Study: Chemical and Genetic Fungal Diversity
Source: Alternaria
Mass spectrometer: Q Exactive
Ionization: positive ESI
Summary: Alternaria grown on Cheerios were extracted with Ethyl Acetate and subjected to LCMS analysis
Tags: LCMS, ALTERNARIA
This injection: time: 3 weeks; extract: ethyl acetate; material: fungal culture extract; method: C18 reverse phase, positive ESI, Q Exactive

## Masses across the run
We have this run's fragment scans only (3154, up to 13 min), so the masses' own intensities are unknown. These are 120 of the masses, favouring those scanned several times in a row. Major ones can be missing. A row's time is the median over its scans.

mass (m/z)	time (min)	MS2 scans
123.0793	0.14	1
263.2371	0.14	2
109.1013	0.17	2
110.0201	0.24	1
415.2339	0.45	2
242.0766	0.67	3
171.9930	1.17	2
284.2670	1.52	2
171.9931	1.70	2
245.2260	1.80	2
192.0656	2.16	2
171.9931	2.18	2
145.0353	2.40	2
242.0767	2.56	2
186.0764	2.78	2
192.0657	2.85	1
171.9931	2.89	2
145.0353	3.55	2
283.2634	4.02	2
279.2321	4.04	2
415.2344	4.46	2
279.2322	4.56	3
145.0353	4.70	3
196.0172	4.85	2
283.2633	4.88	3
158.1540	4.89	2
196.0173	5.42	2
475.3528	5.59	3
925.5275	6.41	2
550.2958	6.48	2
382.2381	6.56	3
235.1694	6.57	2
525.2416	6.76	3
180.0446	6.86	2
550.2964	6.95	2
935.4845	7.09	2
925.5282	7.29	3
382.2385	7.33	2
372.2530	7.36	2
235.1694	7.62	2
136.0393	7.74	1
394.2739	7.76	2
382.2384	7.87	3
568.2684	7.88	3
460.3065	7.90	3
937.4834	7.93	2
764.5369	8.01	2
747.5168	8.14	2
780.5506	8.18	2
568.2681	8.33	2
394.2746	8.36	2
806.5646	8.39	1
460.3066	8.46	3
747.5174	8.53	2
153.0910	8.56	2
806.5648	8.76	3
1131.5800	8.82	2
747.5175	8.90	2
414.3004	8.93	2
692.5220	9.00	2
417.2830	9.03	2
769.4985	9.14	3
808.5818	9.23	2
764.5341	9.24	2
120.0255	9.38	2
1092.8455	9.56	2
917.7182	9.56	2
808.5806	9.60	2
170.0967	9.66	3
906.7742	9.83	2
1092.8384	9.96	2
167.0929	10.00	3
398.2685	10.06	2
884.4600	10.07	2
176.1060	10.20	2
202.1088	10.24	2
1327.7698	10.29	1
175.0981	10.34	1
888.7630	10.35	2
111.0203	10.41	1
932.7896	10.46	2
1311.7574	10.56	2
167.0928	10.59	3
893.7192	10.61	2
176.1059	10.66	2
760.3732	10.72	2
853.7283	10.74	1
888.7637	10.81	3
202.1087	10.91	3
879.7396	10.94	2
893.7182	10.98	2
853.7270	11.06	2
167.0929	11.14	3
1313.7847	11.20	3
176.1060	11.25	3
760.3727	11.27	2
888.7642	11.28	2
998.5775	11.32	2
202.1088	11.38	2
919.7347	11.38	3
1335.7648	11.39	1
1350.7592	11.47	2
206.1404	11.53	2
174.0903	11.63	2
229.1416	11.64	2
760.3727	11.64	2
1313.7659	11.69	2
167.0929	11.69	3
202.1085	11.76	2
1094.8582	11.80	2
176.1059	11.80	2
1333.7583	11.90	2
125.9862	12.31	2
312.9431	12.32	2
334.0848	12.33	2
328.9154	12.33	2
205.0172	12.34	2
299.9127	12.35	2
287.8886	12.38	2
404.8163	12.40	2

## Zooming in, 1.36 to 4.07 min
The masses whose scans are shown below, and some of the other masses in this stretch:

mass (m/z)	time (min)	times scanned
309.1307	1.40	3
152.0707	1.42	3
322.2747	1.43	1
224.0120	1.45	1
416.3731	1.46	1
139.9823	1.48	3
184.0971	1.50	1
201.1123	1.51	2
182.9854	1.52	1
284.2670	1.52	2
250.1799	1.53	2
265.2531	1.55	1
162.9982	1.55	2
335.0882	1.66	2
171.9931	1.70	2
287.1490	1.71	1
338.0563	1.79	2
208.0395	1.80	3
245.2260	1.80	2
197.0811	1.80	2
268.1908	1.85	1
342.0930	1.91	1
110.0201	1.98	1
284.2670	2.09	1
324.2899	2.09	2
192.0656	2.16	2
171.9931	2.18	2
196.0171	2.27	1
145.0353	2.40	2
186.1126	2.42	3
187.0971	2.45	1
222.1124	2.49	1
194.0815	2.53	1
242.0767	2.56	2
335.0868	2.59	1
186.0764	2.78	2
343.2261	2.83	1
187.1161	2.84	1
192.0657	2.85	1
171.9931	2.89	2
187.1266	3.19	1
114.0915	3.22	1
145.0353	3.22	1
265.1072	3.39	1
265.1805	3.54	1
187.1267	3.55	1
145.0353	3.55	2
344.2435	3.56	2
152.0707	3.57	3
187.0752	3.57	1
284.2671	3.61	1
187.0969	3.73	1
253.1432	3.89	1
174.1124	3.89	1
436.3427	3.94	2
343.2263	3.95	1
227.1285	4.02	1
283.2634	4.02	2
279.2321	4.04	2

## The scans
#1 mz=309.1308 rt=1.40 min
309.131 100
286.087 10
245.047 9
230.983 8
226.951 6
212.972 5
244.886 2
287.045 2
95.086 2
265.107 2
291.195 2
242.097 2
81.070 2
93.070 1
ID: Best ion formula, uncertain: C14H22NaO6+. A better scan would help confirm this.

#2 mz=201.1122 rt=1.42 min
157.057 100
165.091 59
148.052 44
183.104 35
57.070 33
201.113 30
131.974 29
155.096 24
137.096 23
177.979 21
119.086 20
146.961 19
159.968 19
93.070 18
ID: Likely formula C10H16O4 ([M+H]+, ion C10H17O4+).

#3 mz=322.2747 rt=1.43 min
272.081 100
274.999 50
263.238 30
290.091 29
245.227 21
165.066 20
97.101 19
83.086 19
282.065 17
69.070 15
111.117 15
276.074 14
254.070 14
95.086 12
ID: Best ion formula, uncertain: C20H36NO2+. This ion alone may not settle the call. Some main peaks are unassigned, so the spectrum may be mixed.

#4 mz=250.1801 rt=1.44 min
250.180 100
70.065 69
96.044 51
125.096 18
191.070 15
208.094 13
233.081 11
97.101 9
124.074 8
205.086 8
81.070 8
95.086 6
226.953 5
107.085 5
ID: Likely formula C15H23NO2 ([M+H]+, ion C15H24NO2+).
Peak formulas, by exact mass:
70.065 = C4H8N+
81.070 = C6H9+
95.086 = C7H11+
96.044 = C5H6NO+
97.101 = C7H13+
107.085 = C8H11+
125.096 = C8H13O+
250.180 = C15H24NO2+ (precursor)
Chance of each structure for C15H23NO2 [M+H]+:
1-(2,3-dihydro-1H-pyrrol-1-yl)-2-methyldec-8-ene-1,3-dione, CC=CCCCCC(=O)C(C)C(=O)N1C=CCC1 0.45
CC=CCCCCC1=C(C)C(=O)N2CCCC2O1 0.05
something else 0.50

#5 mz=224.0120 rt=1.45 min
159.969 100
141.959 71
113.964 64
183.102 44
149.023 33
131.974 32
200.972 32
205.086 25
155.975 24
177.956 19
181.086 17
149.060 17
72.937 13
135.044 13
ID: Reads as iron adduct ion (FeC7H10N3O2+).

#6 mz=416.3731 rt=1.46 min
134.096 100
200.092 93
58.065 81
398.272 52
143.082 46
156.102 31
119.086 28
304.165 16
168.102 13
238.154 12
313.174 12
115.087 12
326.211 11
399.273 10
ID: Best ion formula, uncertain: C24H50NO4+. A better scan would help confirm this.

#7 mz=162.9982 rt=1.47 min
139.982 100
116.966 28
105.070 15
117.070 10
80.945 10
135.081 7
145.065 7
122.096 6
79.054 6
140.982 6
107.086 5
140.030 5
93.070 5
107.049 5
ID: Likely inorganic or metal-containing ion. A better scan would help confirm this.

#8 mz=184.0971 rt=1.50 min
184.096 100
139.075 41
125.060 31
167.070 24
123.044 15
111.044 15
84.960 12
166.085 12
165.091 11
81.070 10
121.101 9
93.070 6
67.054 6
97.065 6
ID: Likely formula C9H13NO3 ([M+H]+, ion C9H14NO3+).
Peak formulas, by exact mass:
67.054 = C5H7+
81.070 = C6H9+
93.070 = C7H9+ loss of C2H5NO3
97.065 = C6H9O+ loss of C3H5NO2
111.044 = C6H7O2+ loss of C3H7NO
123.044 = C7H7O2+ loss of C2H7NO
125.060 = C7H9O2+ loss of C2H5NO
139.075 = C8H11O2+ loss of CH3NO
166.085 = C9H12NO2+ loss of H2O
167.070 = C9H11O3+ loss of NH3
184.096 = C9H14NO3+ (precursor)
Chance of each structure for C9H13NO3 [M+H]+:
3-Aipta, CC(=O)C1=C(O)C(C(C)C)NC1=O 0.20
something else 0.80

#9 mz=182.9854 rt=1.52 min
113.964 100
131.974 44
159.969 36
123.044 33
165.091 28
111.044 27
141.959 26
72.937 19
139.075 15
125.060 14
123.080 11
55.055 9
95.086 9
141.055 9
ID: Reads as iron adduct ion (FeC5H7N2O2+).

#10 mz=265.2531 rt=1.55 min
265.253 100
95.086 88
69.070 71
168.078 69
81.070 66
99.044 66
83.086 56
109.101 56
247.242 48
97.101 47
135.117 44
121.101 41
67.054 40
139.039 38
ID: Precursor loses H2O to 247.242. Fragments with one fitting formula: 135.117 C10H15+, 121.101 C9H13+, 109.101 C8H13+, 97.101 C7H13+, 95.086 C7H11+, 83.086 C6H11+, 81.070 C6H9+, 69.070 C5H9+, 67.054 C5H7+. Formula: undetermined. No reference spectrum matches.

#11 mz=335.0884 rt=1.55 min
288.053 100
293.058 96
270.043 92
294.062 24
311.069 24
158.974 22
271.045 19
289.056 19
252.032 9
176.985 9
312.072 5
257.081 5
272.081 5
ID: Reads as calcium adduct ion (CaC11H21NO8+).

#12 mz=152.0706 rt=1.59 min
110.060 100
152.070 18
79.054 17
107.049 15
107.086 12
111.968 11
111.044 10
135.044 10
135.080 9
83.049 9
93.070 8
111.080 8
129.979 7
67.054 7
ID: Tentatively Acetaminophen, CC(=O)Nc1ccc(O)cc1 (C8H9NO2, [M+H]+).
Peak formulas, by exact mass:
67.054 = C5H7+ loss of C3H3NO2
79.054 = C6H7+ loss of C2H3NO2
83.049 = C5H7O+ loss of C3H3NO
93.070 = C7H9+ loss of CHNO2
107.049 = C7H7O+ loss of CH3NO
110.060 = C6H8NO+ loss of C2H2O
111.044 = C6H7O2+ loss of C2H3N
135.044 = C8H7O2+ loss of NH3
152.070 = C8H10NO2+ (precursor)
Chance of each structure for C8H9NO2 [M+H]+:
Acetaminophen, CC(=O)Nc1ccc(O)cc1 0.50
3-Acetamidophenol, CC(=O)Nc1cccc(O)c1 0.13
N-(6-oxocyclohexa-1,4-dien-1-yl)acetamide, CC(=O)NC1=CCC=CC1=O 0.03
something else 0.34

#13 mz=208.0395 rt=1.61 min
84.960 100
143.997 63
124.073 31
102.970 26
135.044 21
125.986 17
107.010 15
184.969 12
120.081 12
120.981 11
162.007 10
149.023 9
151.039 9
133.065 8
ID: Likely inorganic or metal-containing ion. A better scan would help confirm this.

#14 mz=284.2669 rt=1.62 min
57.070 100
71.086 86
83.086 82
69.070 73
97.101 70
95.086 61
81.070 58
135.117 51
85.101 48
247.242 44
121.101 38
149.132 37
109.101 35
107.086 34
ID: Fragments with one fitting formula: 83.086 C6H11+, 81.070 C6H9+, 71.086 C5H11+, 69.070 C5H9+, 57.070 C4H9+. Formula: undetermined. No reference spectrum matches.

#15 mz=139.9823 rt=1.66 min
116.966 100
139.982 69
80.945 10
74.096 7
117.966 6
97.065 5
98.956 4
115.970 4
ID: Formula: undetermined. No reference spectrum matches.

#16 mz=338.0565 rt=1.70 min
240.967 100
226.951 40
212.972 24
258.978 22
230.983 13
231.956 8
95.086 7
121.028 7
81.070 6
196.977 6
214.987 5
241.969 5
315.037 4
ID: Likely inorganic or metal-containing ion.

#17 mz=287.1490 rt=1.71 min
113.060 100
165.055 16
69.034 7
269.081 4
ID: Tentatively C=C(C)C(=O)OCCOCCOCCOC(=O)C(=C)C (C14H22O6, [M+H]+). Likely class: Carboxylic acids and derivatives.
Peak formulas, by exact mass:
69.034 = C4H5O+
113.060 = C6H9O2+
Chance of each structure for C14H22O6 [M+H]+:
C=C(C)C(=O)OCCOCCOCCOC(=O)C(=C)C 0.69
something else 0.31

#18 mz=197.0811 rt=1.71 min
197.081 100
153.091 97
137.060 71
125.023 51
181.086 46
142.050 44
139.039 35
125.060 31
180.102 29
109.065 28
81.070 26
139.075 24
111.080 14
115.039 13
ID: The ion is C10H13O4+.
Peak formulas, by exact mass:
81.070 = C6H9+
109.065 = C7H9O+ loss of C3H4O3
111.080 = C7H11O+ loss of C3H2O3
115.039 = C5H7O3+ loss of C5H6O
125.023 = C6H5O3+ loss of C4H8O
125.060 = C7H9O2+ loss of C3H4O2
137.060 = C8H9O2+ loss of C2H4O2
139.039 = C7H7O3+ loss of C3H6O
139.075 = C8H11O2+ loss of C2H2O2
153.091 = C9H13O2+ loss of CO2
197.081 = C10H13O4+ (precursor)

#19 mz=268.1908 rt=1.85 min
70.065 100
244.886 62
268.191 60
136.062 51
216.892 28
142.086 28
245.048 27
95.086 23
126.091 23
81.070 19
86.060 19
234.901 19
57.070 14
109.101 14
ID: The ion is C15H26NO3+.
Peak formulas, by exact mass:
57.070 = C4H9+
70.065 = C4H8N+
81.070 = C6H9+
86.060 = C4H8NO+
95.086 = C7H11+
109.101 = C8H13+
126.091 = C7H12NO+
142.086 = C7H12NO2+
268.191 = C15H26NO3+ (precursor)

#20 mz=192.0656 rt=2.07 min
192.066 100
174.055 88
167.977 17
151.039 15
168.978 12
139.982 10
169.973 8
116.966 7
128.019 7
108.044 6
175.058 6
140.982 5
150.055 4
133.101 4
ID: The ion is C10H10NO3+.
Peak formulas, by exact mass:
108.044 = C6H6NO+ loss of C4H4O2
150.055 = C8H8NO2+ loss of C2H2O
151.039 = C8H7O3+ loss of C2H3N
174.055 = C10H8NO2+ loss of H2O
192.066 = C10H10NO3+ (precursor)

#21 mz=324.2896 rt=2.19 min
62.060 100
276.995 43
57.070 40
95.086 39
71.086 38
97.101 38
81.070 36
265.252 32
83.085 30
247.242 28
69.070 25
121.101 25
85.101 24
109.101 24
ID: [M+H]+ of NAE 18:2, C20H37NO2 (rule-based lipid annotation).
Peak formulas, by exact mass:
57.070 = C4H9+
62.060 = C2H8NO+
69.070 = C5H9+
71.086 = C5H11+
81.070 = C6H9+
83.085 = C6H11+
85.101 = C6H13+
95.086 = C7H11+
97.101 = C7H13+
109.101 = C8H13+
121.101 = C9H13+
247.242 = C18H31+ loss of C2H7NO2
265.252 = C18H33O+ loss of C2H5NO

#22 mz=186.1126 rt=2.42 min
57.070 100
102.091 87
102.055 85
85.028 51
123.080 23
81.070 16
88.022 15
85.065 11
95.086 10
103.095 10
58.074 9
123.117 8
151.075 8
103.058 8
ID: The ion is C9H16NO3+.
Peak formulas, by exact mass:
57.070 = C4H9+
81.070 = C6H9+
85.028 = C4H5O2+
85.065 = C5H9O+
95.086 = C7H11+ loss of C2H5NO3
102.055 = C4H8NO2+ loss of C5H8O
102.091 = C5H12NO+ loss of C4H4O2
123.080 = C8H11O+ loss of CH5NO2
151.075 = C9H11O2+ loss of H2O + NH3

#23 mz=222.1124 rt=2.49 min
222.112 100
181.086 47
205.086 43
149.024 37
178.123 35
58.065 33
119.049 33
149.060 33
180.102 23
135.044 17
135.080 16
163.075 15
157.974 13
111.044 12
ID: The ion is C12H16NO3+.
Peak formulas, by exact mass:
111.044 = C6H7O2+
119.049 = C8H7O+
135.044 = C8H7O2+ loss of C4H9NO
135.080 = C9H11O+ loss of C3H5NO2
149.024 = C8H5O3+ loss of C4H11N
149.060 = C9H9O2+ loss of C3H7NO
163.075 = C10H11O2+ loss of C2H5NO
178.123 = C11H16NO+ loss of CO2
180.102 = C10H14NO2+ loss of C2H2O
181.086 = C10H13O3+ loss of C2H3N
205.086 = C12H13O3+ loss of NH3
222.112 = C12H16NO3+ (precursor)

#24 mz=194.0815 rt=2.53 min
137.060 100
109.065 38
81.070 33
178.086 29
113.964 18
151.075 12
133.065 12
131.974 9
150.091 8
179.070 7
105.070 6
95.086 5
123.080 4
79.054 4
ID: The ion is C10H12NO3+.
Peak formulas, by exact mass:
79.054 = C6H7+
81.070 = C6H9+
95.086 = C7H11+ loss of C3HNO3
105.070 = C8H9+ loss of C2H3NO3
109.065 = C7H9O+ loss of C3H3NO2
123.080 = C8H11O+ loss of C2HNO2
133.065 = C9H9O+ loss of CH3NO2
137.060 = C8H9O2+ loss of C2H3NO
150.091 = C9H12NO+ loss of CO2
151.075 = C9H11O2+ loss of HNCO

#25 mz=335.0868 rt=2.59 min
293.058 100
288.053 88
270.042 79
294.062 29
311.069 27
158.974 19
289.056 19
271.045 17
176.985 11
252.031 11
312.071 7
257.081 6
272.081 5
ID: Reads as calcium adduct ion (CaC11H21NO8+).

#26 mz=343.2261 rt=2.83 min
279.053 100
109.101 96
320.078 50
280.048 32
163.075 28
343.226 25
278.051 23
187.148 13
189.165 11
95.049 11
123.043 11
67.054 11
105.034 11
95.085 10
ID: The ion is C22H31O3+.

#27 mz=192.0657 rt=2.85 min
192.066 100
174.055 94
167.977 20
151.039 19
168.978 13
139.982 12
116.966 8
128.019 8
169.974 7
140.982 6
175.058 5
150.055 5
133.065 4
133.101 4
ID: The ion is C10H10NO3+.
Peak formulas, by exact mass:
133.065 = C9H9O+ loss of CHNO2
150.055 = C8H8NO2+ loss of C2H2O
151.039 = C8H7O3+ loss of C2H3N
174.055 = C10H8NO2+ loss of H2O
192.066 = C10H10NO3+ (precursor)

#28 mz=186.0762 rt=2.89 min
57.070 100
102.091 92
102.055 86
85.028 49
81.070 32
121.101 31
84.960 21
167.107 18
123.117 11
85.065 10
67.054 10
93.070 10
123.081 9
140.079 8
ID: The ion is C8H12NO4+.
Peak formulas, by exact mass:
57.070 = C4H9+
67.054 = C5H7+
81.070 = C6H9+
85.028 = C4H5O2+
85.065 = C5H9O+
93.070 = C7H9+ loss of CH3NO4
102.055 = C4H8NO2+ loss of C4H4O2
102.091 = C5H12NO+ loss of C3O3

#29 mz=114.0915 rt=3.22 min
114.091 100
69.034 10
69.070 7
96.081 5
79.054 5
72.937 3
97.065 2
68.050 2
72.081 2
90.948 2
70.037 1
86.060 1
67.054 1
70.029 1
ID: The ion is C6H12NO+.
Peak formulas, by exact mass:
67.054 = C5H7+ loss of CH5NO
68.050 = C4H6N+ loss of C2H6O
69.034 = C4H5O+ loss of C2H7N
69.070 = C5H9+ loss of CH3NO
70.029 = C3H4NO+ loss of C3H8
72.081 = C4H10N+ loss of C2H2O
79.054 = C6H7+ loss of H2O + NH3
86.060 = C4H8NO+ loss of C2H4
96.081 = C6H10N+ loss of H2O
97.065 = C6H9O+ loss of NH3
114.091 = C6H12NO+ (precursor)

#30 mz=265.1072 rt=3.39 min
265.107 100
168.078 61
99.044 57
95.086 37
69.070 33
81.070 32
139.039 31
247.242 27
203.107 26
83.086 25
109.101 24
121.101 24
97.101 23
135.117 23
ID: The ion is best explained as C14H17O5+.
Peak formulas, by exact mass:
69.070 = C5H9+
81.070 = C6H9+
83.086 = C6H11+
95.086 = C7H11+
97.101 = C7H13+
99.044 = C5H7O2+
109.101 = C8H13+
121.101 = C9H13+
135.117 = C10H15+
139.039 = C7H7O3+
168.078 = C9H12O3+•
203.107 = C13H15O2+ loss of CH2O3
265.107 = C14H17O5+ (precursor)

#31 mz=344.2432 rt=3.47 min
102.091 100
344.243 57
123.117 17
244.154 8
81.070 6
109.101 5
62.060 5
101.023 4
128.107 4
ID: Likely formula C18H33NO5 ([M+H]+, ion C18H34NO5+). Likely class: Fatty Acyls.
Peak formulas, by exact mass:
62.060 = C2H8NO+
81.070 = C6H9+
101.023 = C4H5O3+
102.091 = C5H12NO+
109.101 = C8H13+
123.117 = C9H15+
128.107 = C7H14NO+
244.154 = C12H22NO4+
344.243 = C18H34NO5+ (precursor)
Chance of each structure for C18H33NO5 [M+H]+:
CCCOC(=O)CCC(=O)OC1CC(C)(C)N(CCO)C(C)(C)C1 (in silico) 0.07
CC(C)OC(=O)CCC(=O)OC1CC(C)(C)N(CCO)C(C)(C)C1 (in silico) 0.04
something else 0.89

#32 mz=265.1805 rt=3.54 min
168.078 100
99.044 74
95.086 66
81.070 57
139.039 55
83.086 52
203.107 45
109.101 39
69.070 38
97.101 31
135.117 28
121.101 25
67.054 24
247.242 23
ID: Fragments with one fitting formula: 139.039 C7H7O3+, 135.117 C10H15+, 121.101 C9H13+, 109.101 C8H13+, 99.044 C5H7O2+, 97.101 C7H13+, 95.086 C7H11+, 83.086 C6H11+, 81.070 C6H9+, 69.070 C5H9+, 67.054 C5H7+. Formula: undetermined. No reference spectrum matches.

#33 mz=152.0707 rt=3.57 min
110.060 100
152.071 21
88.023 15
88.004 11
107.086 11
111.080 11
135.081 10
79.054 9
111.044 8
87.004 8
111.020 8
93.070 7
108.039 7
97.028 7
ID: The ion is C8H10NO2+.
Peak formulas, by exact mass:
79.054 = C6H7+ loss of C2H3NO2
93.070 = C7H9+ loss of CHNO2
97.028 = C5H5O2+ loss of C3H5N
110.060 = C6H8NO+ loss of C2H2O
111.044 = C6H7O2+ loss of C2H3N
152.071 = C8H10NO2+ (precursor)
Chance of each structure for C8H9NO2 [M+H]+:
Acetaminophen, CC(=O)Nc1ccc(O)cc1 0.24
3-Acetamidophenol, CC(=O)Nc1cccc(O)c1 0.08
1H-azepin-2-yl acetate, CC(=O)OC1=CC=CC=CN1 0.03
something else 0.65

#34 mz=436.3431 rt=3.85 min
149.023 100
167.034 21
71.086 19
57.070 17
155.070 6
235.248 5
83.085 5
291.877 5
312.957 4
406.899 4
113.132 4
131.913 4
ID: Likely formula C26H42O4 ([M+NH4]+, ion C26H46NO4+). Likely class: Benzene and substituted derivatives.
Peak formulas, by exact mass:
57.070 = C4H9+
71.086 = C5H11+
83.085 = C6H11+
113.132 = C8H17+
149.023 = C8H5O3+
155.070 = C8H11O3+
167.034 = C8H7O4+
Chance of each structure for C26H42O4 [M+NH4]+:
Dinonyl phthalate, CCCCCCCCCOC(=O)c1ccccc1C(=O)OCCCCCCCCC 0.11
Octyl decyl phthalate, CCCCCCCCCCOC(=O)c1ccccc1C(=O)OCCCCCCCC 0.05
1-O-heptyl 2-O-undecyl benzene-1,2-dicarboxylate, CCCCCCCCCCCOC(=O)c1ccccc1C(=O)OCCCCCCC 0.04
bis(2-ethylheptyl) benzene-1,2-dicarboxylate, CCCCCC(CC)COC(=O)c1ccccc1C(=O)OCC(CC)CCCCC 0.03
something else 0.77

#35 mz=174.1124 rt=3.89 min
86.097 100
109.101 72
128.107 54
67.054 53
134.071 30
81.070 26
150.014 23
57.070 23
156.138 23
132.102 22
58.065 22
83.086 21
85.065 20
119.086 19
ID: Likely formula C8H15NO3 ([M+H]+, ion C8H16NO3+). Likely class: Carboxylic acids and derivatives.
Peak formulas, by exact mass:
57.070 = C4H9+
58.065 = C3H8N+
67.054 = C5H7+
81.070 = C6H9+ loss of C2H7NO3
83.086 = C6H11+ loss of C2H5NO3
85.065 = C5H9O+ loss of C3H7NO2
86.097 = C5H12N+ loss of C3H4O3
128.107 = C7H14NO+ loss of CH2O2
132.102 = C6H14NO2+ loss of C2H2O
Chance of each structure for C8H15NO3 [M+H]+:
N-acetyl-l-leucine, CC(=O)NC(CC(C)C)C(=O)O 0.40
N-Acetyl-allo-isoleucine, CCC(C)C(NC(C)=O)C(=O)O 0.05
N-acetyl-d-norleucine, CCCCC(NC(C)=O)C(=O)O 0.05
something else 0.50

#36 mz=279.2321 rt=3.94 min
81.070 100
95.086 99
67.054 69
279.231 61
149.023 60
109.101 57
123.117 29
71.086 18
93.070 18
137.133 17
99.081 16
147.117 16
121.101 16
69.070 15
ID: The ion is C18H31O2+.
Peak formulas, by exact mass:
67.054 = C5H7+
69.070 = C5H9+
71.086 = C5H11+
81.070 = C6H9+
93.070 = C7H9+
95.086 = C7H11+
99.081 = C6H11O+
109.101 = C8H13+
121.101 = C9H13+
123.117 = C9H15+
137.133 = C10H17+
147.117 = C11H15+
279.231 = C18H31O2+ (precursor)

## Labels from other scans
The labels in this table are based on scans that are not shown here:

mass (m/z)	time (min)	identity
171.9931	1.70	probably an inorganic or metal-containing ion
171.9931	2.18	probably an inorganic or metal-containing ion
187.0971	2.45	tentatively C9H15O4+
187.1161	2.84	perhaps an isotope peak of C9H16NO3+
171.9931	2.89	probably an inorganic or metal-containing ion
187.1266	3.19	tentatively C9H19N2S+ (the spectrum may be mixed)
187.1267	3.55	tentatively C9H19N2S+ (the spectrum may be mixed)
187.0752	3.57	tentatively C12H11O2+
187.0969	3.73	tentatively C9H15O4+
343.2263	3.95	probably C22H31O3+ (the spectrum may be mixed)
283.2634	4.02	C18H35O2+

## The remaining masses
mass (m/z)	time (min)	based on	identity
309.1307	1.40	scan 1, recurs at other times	tentatively C14H22NaO6+ (perhaps background, or a peak's tail)
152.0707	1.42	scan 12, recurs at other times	tentatively Acetaminophen, C8H9NO2 [M+H]+ (perhaps background, or a peak's tail)
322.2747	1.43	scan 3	tentatively C20H36NO2+ (the spectrum may be mixed)
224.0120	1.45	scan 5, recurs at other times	probably an iron adduct ion (perhaps background, or a peak's tail)
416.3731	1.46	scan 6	tentatively C24H50NO4+
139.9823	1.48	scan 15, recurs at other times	no label (perhaps background, or a peak's tail)
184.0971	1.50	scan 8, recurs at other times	probably C9H13NO3 [M+H]+ (perhaps background, or a peak's tail)
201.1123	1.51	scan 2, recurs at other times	probably C10H16O4 [M+H]+ (perhaps background, or a peak's tail)
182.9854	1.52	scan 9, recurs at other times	probably an iron adduct ion (perhaps background, or a peak's tail)
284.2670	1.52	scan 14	no label
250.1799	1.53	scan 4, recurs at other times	probably C15H23NO2 [M+H]+ (perhaps background, or a peak's tail)
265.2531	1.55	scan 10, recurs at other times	no label (perhaps background, or a peak's tail)
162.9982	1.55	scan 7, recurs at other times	probably an inorganic or metal-containing ion (perhaps background, or a peak's tail)
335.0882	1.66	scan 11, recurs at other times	probably a calcium adduct ion (perhaps background, or a peak's tail)
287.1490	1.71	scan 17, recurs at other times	tentatively C=C(C)C(=O)OCCOCCOCCOC(=O)C(=C)C, C14H22O6 [M+H]+, usually a lab contaminant (perhaps background, or a peak's tail)
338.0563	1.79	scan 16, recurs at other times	probably an inorganic or metal-containing ion (perhaps background, or a peak's tail)
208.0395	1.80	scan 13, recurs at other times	probably an inorganic or metal-containing ion (perhaps background, or a peak's tail)
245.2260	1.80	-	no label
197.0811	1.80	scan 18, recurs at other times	C10H13O4+ (perhaps background, or a peak's tail)
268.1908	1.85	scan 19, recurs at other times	C15H26NO3+ (perhaps background, or a peak's tail)
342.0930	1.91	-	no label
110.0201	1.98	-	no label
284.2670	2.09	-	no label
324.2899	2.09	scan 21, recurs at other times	NAE 18:2, C20H37NO2 [M+H]+ (perhaps background, or a peak's tail)
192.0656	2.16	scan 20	C10H10NO3+
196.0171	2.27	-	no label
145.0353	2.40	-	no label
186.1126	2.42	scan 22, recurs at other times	C9H16NO3+ (perhaps background, or a peak's tail)
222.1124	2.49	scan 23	C12H16NO3+
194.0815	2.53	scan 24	C10H12NO3+
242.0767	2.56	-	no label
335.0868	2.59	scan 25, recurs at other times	probably a calcium adduct ion (perhaps background, or a peak's tail)
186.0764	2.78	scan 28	C8H12NO4+
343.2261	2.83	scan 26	probably C22H31O3+
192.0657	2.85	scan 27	C10H10NO3+
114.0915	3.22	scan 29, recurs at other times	C6H12NO+ (perhaps background, or a peak's tail)
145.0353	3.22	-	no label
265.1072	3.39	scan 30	C14H17O5+
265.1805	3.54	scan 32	no label
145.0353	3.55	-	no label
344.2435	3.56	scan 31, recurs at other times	probably C18H33NO5 [M+H]+ (perhaps background, or a peak's tail)
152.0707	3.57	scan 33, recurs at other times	C8H10NO2+ (perhaps background, or a peak's tail)
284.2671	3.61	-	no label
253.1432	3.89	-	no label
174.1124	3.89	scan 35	probably C8H15NO3 [M+H]+
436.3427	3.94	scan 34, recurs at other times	probably C26H42O4 [M+NH4]+ (perhaps background, or a peak's tail)
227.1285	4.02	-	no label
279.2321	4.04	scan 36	C18H31O2+